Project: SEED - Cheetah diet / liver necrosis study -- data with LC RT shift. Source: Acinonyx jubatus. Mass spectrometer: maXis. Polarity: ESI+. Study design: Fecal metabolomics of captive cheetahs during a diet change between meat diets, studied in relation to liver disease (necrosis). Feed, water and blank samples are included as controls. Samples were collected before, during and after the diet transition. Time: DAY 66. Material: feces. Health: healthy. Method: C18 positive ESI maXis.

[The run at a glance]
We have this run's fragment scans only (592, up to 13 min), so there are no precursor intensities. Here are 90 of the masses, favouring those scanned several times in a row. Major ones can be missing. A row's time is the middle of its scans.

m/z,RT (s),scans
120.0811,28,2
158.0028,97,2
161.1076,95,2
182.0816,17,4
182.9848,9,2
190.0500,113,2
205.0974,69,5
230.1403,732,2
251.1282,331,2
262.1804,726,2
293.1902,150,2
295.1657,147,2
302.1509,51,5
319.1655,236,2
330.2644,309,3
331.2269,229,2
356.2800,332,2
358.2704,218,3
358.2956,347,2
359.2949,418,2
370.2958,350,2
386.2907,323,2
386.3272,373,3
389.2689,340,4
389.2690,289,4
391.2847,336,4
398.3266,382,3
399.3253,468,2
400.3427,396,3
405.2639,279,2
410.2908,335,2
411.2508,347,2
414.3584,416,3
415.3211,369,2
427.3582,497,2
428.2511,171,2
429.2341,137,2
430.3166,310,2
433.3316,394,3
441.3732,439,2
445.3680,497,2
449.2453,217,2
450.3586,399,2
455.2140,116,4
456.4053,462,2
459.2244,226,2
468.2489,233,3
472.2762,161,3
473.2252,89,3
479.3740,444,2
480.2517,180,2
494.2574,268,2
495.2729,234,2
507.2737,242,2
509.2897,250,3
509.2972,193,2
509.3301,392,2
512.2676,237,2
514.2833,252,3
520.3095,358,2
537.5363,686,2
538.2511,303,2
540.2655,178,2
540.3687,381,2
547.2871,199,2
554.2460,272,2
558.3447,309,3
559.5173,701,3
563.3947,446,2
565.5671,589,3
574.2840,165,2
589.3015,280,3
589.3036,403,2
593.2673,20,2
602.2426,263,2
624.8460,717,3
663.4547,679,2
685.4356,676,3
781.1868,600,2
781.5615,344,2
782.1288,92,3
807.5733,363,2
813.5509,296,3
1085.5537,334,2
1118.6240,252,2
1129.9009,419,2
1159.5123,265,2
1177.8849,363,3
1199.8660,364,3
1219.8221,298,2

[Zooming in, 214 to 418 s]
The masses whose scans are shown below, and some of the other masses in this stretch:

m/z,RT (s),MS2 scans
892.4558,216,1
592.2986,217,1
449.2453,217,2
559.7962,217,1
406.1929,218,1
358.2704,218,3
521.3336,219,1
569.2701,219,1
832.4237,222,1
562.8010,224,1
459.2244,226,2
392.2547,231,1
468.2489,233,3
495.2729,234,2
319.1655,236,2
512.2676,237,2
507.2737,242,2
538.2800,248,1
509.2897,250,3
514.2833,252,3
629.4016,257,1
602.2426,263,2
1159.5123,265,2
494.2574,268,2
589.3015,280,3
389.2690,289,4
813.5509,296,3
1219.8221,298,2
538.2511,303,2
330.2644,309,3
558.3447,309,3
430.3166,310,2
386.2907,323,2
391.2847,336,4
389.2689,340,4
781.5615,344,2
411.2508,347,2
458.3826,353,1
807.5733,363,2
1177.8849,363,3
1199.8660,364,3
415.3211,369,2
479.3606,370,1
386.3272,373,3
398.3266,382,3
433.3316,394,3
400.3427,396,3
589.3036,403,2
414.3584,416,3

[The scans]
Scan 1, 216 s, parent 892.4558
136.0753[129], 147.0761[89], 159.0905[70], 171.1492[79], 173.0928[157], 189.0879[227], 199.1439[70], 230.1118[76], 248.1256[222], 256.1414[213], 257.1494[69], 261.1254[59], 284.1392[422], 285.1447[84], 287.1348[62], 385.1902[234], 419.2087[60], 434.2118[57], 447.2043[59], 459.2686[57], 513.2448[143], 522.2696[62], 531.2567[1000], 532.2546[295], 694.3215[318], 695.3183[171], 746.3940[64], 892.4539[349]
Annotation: [M+H]+ of C44H61N9O11; probably CC(C)C(N)C(=O)NC(C(=O)NC(Cc1ccc(O)cc1)C(=O)N1CCCC1C(=O)NC(Cc1c[nH]c2ccccc12)C(=O)NC(C(=O)NC(CCC(N)=O)C(=O)O)C(C)O)C(C)C or a near isomer. (p = 0.74). Likely class: Polypeptides.
Fragment ions: m/z 892.4539 C44H62N9O11+ (precursor); m/z 284.1392 C16H18N3O2+; m/z 257.1494 C12H21N2O4+; m/z 256.1414 C10H18N5O3+; m/z 199.1439 C10H19N2O2+; m/z 173.0928 C7H13N2O3+; m/z 171.1492 C9H19N2O+; m/z 147.0761 C5H11N2O3+; m/z 136.0753 C8H10NO+

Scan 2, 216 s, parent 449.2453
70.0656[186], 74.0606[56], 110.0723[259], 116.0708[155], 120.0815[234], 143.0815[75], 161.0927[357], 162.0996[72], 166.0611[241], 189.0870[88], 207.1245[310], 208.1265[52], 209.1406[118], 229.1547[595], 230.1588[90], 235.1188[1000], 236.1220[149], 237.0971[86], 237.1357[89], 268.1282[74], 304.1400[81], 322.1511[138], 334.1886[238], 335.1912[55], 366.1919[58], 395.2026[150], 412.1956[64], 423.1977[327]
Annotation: Likely magnesium adduct ion: MgC17H37N4O8+. (p = 0.81)

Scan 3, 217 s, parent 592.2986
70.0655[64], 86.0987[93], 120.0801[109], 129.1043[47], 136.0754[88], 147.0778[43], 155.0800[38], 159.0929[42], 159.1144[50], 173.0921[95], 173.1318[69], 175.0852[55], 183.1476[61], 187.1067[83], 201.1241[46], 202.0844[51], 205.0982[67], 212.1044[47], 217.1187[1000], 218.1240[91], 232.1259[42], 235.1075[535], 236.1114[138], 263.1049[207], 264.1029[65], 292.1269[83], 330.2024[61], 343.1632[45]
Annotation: Likely formula C28H41N5O9 ([M+H]+, ion C28H42N5O9+). (p = 0.80).
Structure candidates for C28H41N5O9 [M+H]+, most likely first: CC(C)CC(NC(=O)C(Cc1ccccc1)NC(=O)C(N)CC(=O)O)C(=O)N1CCCC1C(=O)NC(C(=O)O)C(C)O (in silico): 7%; CCC(C)C(NC(=O)C(Cc1ccccc1)NC(=O)C(N)CC(=O)O)C(=O)N1CCCC1C(=O)NC(C(=O)O)C(C)O (in silico): 6%; other: 87%
Fragment ions: m/z 330.2024 C15H28N3O5+; m/z 264.1029 C17H14NO2+; m/z 263.1049 C16H13N3O+•; m/z 235.1075 C12H15N2O3+; m/z 217.1187 C9H17N2O4+; m/z 205.0982 C11H13N2O2+; m/z 201.1241 C9H17N2O3+; m/z 173.1318 C13H17+; m/z 173.0921 C7H13N2O3+; m/z 159.0929 C10H11N2+; m/z 136.0754 C8H10NO+; m/z 120.0801 C8H10N+; m/z 70.0655 C4H8N+

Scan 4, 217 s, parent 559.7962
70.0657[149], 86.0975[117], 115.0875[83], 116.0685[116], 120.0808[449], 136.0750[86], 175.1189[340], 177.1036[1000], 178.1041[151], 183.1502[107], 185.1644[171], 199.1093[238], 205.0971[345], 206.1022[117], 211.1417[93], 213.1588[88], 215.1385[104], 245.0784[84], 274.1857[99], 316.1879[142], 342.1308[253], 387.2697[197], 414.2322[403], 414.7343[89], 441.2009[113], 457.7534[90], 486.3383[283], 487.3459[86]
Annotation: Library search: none. No confident formula. Fragments with one fitting formula: 120.0808 C8H10N+, 70.0657 C4H8N+.

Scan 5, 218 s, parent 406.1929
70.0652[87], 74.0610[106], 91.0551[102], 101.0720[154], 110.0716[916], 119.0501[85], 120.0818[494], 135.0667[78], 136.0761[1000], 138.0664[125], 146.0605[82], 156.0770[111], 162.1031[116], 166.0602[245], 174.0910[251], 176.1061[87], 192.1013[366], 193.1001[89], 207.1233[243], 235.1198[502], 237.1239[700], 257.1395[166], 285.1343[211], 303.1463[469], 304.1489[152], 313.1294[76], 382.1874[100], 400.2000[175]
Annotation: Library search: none. No confident formula. Fragments with one fitting formula: 162.1031 C9H12N3+, 156.0770 C6H10N3O2+, 138.0664 C6H8N3O+, 136.0761 C8H10NO+, 135.0667 C6H7N4+, 110.0716 C5H8N3+, 70.0652 C4H8N+.

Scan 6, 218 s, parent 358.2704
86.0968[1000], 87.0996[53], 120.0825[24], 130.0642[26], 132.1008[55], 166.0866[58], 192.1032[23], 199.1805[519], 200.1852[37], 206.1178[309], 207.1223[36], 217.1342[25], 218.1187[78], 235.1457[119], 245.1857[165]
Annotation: Best ion formula, uncertain: C18H36N3O4+. (p = 0.75).
Fragment ions: m/z 245.1857 C12H25N2O3+ (C6H11NO lost); m/z 199.1805 C11H23N2O+ (C7H13NO3 lost); m/z 166.0866 C9H12NO2+; m/z 86.0968 C5H12N+

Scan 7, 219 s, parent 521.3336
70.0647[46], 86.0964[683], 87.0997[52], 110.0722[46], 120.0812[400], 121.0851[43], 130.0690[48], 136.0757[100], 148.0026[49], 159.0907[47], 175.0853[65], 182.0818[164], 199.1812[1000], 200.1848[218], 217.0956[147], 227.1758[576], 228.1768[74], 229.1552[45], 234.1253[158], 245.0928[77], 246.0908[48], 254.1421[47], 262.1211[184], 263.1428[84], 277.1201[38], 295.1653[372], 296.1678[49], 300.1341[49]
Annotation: Likely formula C27H44N4O6 ([M+H]+, ion C27H45N4O6+). (p = 0.81).
Fragment ions: m/z 295.1653 C15H23N2O4+; m/z 263.1428 C19H19O+; m/z 245.0928 C13H13N2O3+; m/z 234.1253 C14H18O3+•; m/z 229.1552 C11H21N2O3+; m/z 227.1758 C12H23N2O2+; m/z 199.1812 C11H23N2O+; m/z 182.0818 C9H12NO3+; m/z 136.0757 C8H10NO+; m/z 120.0812 C8H10N+; m/z 110.0722 C5H8N3+; m/z 86.0964 C5H12N+; m/z 70.0647 C4H8N+

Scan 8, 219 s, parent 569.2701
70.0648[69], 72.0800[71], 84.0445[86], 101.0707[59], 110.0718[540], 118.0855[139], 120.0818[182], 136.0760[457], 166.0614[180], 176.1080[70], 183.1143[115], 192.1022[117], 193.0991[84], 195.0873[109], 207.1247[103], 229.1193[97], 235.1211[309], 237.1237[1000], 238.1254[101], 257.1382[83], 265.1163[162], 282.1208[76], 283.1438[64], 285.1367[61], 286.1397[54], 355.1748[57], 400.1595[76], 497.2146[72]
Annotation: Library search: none. No confident formula. Fragments with one fitting formula: 136.0760 C8H10NO+, 110.0718 C5H8N3+, 101.0707 C4H9N2O+, 84.0445 C4H6NO+, 70.0648 C4H8N+.

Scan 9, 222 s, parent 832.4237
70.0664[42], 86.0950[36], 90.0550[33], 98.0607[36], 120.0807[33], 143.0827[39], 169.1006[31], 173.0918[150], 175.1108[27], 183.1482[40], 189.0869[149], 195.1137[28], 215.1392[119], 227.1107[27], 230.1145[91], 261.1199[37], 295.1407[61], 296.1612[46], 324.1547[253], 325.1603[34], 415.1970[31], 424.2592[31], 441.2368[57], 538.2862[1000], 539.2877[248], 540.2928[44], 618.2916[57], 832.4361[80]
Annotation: Likely formula C43H57N7O10 ([M+H]+, ion C43H58N7O10+). (p = 0.90).
Structure candidates for C43H57N7O10 [M+H]+, most likely first: CC(C)C(NC(=O)C1CCCN1C(=O)C(CCC(=O)O)NC(=O)C1CCCN1C(=O)C1CCCN1C(=O)C(Cc1ccccc1)NC(=O)C(N)Cc1ccccc1)C(=O)O (in silico): 18%; other: 82%
Fragment ions: m/z 295.1407 C13H19N4O4+; m/z 215.1392 C10H19N2O3+; m/z 189.0869 C7H13N2O4+; m/z 173.0918 C7H13N2O3+

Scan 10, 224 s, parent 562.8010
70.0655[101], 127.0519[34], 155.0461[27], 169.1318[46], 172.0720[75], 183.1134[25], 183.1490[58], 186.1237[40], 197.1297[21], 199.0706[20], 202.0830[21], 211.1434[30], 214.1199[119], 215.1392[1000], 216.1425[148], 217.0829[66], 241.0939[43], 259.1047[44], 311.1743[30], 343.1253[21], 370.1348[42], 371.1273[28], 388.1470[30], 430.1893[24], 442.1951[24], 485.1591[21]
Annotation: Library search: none. No confident formula. Fragments with one fitting formula: 172.0720 C6H10N3O3+, 70.0655 C4H8N+.

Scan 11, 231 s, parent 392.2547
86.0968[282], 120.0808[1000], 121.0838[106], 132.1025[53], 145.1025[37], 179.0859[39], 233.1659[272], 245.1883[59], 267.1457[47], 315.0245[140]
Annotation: [M+H]+ of C21H33N3O4; a weak lead is Phe-Leu-Ile, CCC(C)C(NC(=O)C(CC(C)C)NC(=O)C(N)Cc1ccccc1)C(=O)O or something close to it. (p = 0.52). Likely class: Polypeptides.
Fragment ions: m/z 233.1659 C14H21N2O+ (C7H13NO3 lost); m/z 132.1025 C6H14NO2+; m/z 120.0808 C8H10N+; m/z 86.0968 C5H12N+

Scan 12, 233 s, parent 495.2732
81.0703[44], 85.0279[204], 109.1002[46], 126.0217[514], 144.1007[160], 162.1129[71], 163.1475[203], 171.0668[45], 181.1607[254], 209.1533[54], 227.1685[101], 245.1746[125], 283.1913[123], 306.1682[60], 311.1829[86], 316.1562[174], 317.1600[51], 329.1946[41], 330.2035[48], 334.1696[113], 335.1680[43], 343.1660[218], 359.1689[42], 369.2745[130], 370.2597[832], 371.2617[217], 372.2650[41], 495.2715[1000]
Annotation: Likely formula C22H42N2O8S ([M+H]+, ion C22H43N2O8S+). (p = 0.86).
Structure candidates for C22H42N2O8S [M+H]+, most likely first: C[N+](C)(C)CC(CC(=O)[O-])OC(=O)CCCCCCCCCCCC(=O)NCCS(=O)(=O)O (in silico): 21%; other: 79%
Fragment ions: m/z 495.2715 C22H43N2O8S+ (precursor); m/z 370.2597 C20H36NO5+ (C2H7NO3S lost); m/z 369.2745 C20H37N2O4+ (C2H6O4S lost); m/z 335.1680 C19H27O3S+; m/z 334.1696 C15H28NO5S+ (C7H15NO3 lost); m/z 329.1946 C21H29OS+; m/z 311.1829 C12H27N2O7+ (C10H16OS lost); m/z 283.1913 C16H27O4+; m/z 245.1746 C13H25O4+; m/z 209.1533 C13H21O2+; m/z 163.1475 C12H19+; m/z 162.1129 C7H16NO3+; m/z 126.0217 C2H8NO3S+; m/z 85.0279 C4H5O2+; m/z 81.0703 C6H9+

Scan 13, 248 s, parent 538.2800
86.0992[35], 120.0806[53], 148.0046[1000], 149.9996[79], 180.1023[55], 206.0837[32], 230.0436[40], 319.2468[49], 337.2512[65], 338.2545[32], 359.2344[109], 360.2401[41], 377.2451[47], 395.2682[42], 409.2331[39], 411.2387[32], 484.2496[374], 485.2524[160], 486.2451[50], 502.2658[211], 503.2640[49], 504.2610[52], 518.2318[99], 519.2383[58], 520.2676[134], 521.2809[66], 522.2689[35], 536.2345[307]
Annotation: Likely formula C26H45NO7S ([M+Na]+, ion C26H45NNaO7S+). (p = 0.94). Likely class: Steroids and steroid derivatives.
Fragment ions: m/z 337.2512 C22H34NaO+; m/z 319.2468 C21H35S+; m/z 180.1023 C10H14NO2+; m/z 149.9996 C5H5NNaOS+; m/z 148.0046 C2H7NNaO3S+; m/z 120.0806 C8H10N+

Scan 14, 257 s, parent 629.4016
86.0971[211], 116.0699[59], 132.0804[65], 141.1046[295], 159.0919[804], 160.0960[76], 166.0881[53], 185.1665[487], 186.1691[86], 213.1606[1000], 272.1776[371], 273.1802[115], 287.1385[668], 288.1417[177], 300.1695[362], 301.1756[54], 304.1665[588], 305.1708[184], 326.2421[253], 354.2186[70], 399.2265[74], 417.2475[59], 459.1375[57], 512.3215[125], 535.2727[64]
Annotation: Likely formula C33H52N6O6 ([M+H]+, ion C33H53N6O6+). (p = 0.76).
Structure candidates for C33H52N6O6 [M+H]+, most likely first: CCC(C)C(NC(=O)C(Cc1c[nH]c2ccccc12)NC(=O)C(NC(=O)C(N)C(C)C)C(C)CC)C(=O)NC(C(=O)O)C(C)C (in silico): 4%; CCC(C)C(N)C(=O)NC(C(=O)NC(C(=O)NC(C(=O)NC(Cc1c[nH]c2ccccc12)C(=O)O)C(C)C)C(C)CC)C(C)C (in silico): 4%; CCCC(NC(=O)C(NC(=O)C(Cc1c[nH]c2ccccc12)NC(=O)C(CC(C)C)NC(=O)C(N)C(C)C)C(C)CC)C(=O)O (in silico): 3%; other: 89%
Fragment ions: m/z 417.2475 C17H33N6O6+; m/z 354.2186 C21H28N3O2+; m/z 326.2421 C15H30N6O2+•; m/z 304.1665 C16H22N3O3+; m/z 272.1776 C18H24O2+•; m/z 213.1606 C11H21N2O2+; m/z 159.0919 C10H11N2+; m/z 132.0804 C9H10N+; m/z 86.0971 C5H12N+

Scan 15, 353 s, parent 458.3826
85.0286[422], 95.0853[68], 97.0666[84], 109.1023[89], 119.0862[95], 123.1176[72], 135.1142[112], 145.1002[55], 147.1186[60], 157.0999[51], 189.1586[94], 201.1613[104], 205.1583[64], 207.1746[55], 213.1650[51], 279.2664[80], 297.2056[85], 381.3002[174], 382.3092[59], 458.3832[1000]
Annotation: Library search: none. Formula candidates: C26H52NO5+ 0.23. Fragments with one fitting formula: 123.1176 C9H15+, 119.0862 C9H11+, 95.0853 C7H11+, 85.0286 C4H5O2+.

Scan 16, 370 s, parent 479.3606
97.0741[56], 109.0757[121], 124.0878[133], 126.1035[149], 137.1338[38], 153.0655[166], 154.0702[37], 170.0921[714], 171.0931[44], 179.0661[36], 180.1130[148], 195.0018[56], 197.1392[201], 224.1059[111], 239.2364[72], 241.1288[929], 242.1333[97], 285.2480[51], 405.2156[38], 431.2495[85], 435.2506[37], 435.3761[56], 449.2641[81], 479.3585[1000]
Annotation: The ion is C26H47N4O4+. (p = 0.99). Likely class: Carboxylic acids and derivatives.
Fragment ions: m/z 479.3585 C26H47N4O4+ (precursor); m/z 224.1059 C13H12N4+•; m/z 197.1392 C9H17N4O+; m/z 180.1130 C9H14N3O+; m/z 170.0921 C7H12N3O2+; m/z 153.0655 C7H9N2O2+; m/z 126.1035 C6H12N3+; m/z 124.0878 C6H10N3+; m/z 109.0757 C6H9N2+

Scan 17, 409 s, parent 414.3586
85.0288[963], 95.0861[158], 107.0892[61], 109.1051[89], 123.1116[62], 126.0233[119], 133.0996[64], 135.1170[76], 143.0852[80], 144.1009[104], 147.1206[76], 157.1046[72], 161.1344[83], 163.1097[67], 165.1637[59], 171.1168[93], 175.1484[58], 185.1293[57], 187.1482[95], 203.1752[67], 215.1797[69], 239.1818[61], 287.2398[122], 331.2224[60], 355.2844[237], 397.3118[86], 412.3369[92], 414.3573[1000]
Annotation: Lipid: CAR 17:0 (C24H47NO4, [M+H]+).
Fragment ions: m/z 414.3573 C24H48NO4+ (precursor); m/z 355.2844 C21H39O4+ (C3H9N lost); m/z 215.1797 C16H23+; m/z 187.1482 C14H19+; m/z 175.1484 C13H19+; m/z 171.1168 C13H15+; m/z 165.1637 C12H21+; m/z 143.0852 C11H11+; m/z 135.1170 C10H15+; m/z 95.0861 C7H11+; m/z 85.0288 C4H5O2+

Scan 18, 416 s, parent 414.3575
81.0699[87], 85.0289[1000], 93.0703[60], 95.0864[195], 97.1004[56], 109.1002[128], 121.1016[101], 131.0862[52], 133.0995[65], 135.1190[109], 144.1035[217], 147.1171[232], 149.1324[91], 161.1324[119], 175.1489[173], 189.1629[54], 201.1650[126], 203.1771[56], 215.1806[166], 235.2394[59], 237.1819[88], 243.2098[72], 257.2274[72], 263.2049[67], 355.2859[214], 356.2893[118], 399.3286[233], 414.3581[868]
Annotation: Fragments are those of a acylcarnitine. Mass fits CAR 17:0, C24H47NO4, as [M+H]+. Branching and the place of the chain on the backbone are not determined.
Fragment ions: m/z 414.3581 C24H48NO4+ (precursor); m/z 355.2859 C21H39O4+ (C3H9N lost); m/z 215.1806 C16H23+; m/z 201.1650 C15H21+; m/z 175.1489 C13H19+; m/z 161.1324 C12H17+; m/z 149.1324 C11H17+; m/z 147.1171 C11H15+; m/z 131.0862 C10H11+; m/z 121.1016 C9H13+; m/z 97.1004 C7H13+; m/z 95.0864 C7H11+; m/z 93.0703 C7H9+; m/z 85.0289 C4H5O2+; m/z 81.0699 C6H9+

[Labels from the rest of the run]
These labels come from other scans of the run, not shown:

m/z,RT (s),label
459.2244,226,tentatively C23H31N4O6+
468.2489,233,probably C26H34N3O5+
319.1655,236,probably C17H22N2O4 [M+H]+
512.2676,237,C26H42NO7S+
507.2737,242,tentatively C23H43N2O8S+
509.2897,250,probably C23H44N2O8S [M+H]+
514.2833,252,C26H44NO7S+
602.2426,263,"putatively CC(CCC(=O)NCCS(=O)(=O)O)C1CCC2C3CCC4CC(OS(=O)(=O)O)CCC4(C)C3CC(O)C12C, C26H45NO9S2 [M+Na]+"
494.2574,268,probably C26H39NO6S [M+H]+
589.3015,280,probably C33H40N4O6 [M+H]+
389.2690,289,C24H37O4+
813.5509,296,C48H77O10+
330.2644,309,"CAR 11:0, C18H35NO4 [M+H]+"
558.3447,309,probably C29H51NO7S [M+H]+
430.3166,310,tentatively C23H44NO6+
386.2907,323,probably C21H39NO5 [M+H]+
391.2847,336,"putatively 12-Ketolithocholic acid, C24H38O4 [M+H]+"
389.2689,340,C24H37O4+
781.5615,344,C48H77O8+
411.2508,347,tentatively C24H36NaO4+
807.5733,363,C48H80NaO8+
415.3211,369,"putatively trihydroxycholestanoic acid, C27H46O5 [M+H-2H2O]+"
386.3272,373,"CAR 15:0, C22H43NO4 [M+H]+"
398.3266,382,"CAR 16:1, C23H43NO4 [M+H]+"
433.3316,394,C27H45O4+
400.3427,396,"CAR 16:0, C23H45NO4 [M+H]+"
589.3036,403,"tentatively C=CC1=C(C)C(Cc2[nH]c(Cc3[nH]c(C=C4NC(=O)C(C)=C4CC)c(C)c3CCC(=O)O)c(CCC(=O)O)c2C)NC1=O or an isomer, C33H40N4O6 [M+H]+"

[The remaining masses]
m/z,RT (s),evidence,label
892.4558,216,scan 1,"likely CC(C)C(N)C(=O)NC(C(=O)NC(Cc1ccc(O)cc1)C(=O)N1CCCC1C(=O)NC(Cc1c[nH]c2ccccc12)C(=O)NC(C(=O)NC(CCC(N)=O)C(=O)O)C(C)O)C(C)C or an isomer, C44H61N9O11 [M+H]+"
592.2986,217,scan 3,probably C28H41N5O9 [M+H]+
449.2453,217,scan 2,probably a magnesium adduct ion
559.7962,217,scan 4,unknown
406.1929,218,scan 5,unknown
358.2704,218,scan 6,tentatively C18H36N3O4+
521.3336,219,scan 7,probably C27H44N4O6 [M+H]+
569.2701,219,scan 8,unknown
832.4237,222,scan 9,probably C43H57N7O10 [M+H]+
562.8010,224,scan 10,unknown
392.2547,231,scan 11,"tentatively Phe-Leu-Ile or an isomer, C21H33N3O4 [M+H]+"
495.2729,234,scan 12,probably C22H42N2O8S [M+H]+
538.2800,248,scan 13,probably C26H45NO7S [M+Na]+
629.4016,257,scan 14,probably C33H52N6O6 [M+H]+
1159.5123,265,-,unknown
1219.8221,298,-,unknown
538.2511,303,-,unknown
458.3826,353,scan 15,unknown
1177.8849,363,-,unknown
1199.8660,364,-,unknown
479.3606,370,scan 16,C26H47N4O4+
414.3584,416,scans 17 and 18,"CAR 17:0, C24H47NO4 [M+H]+"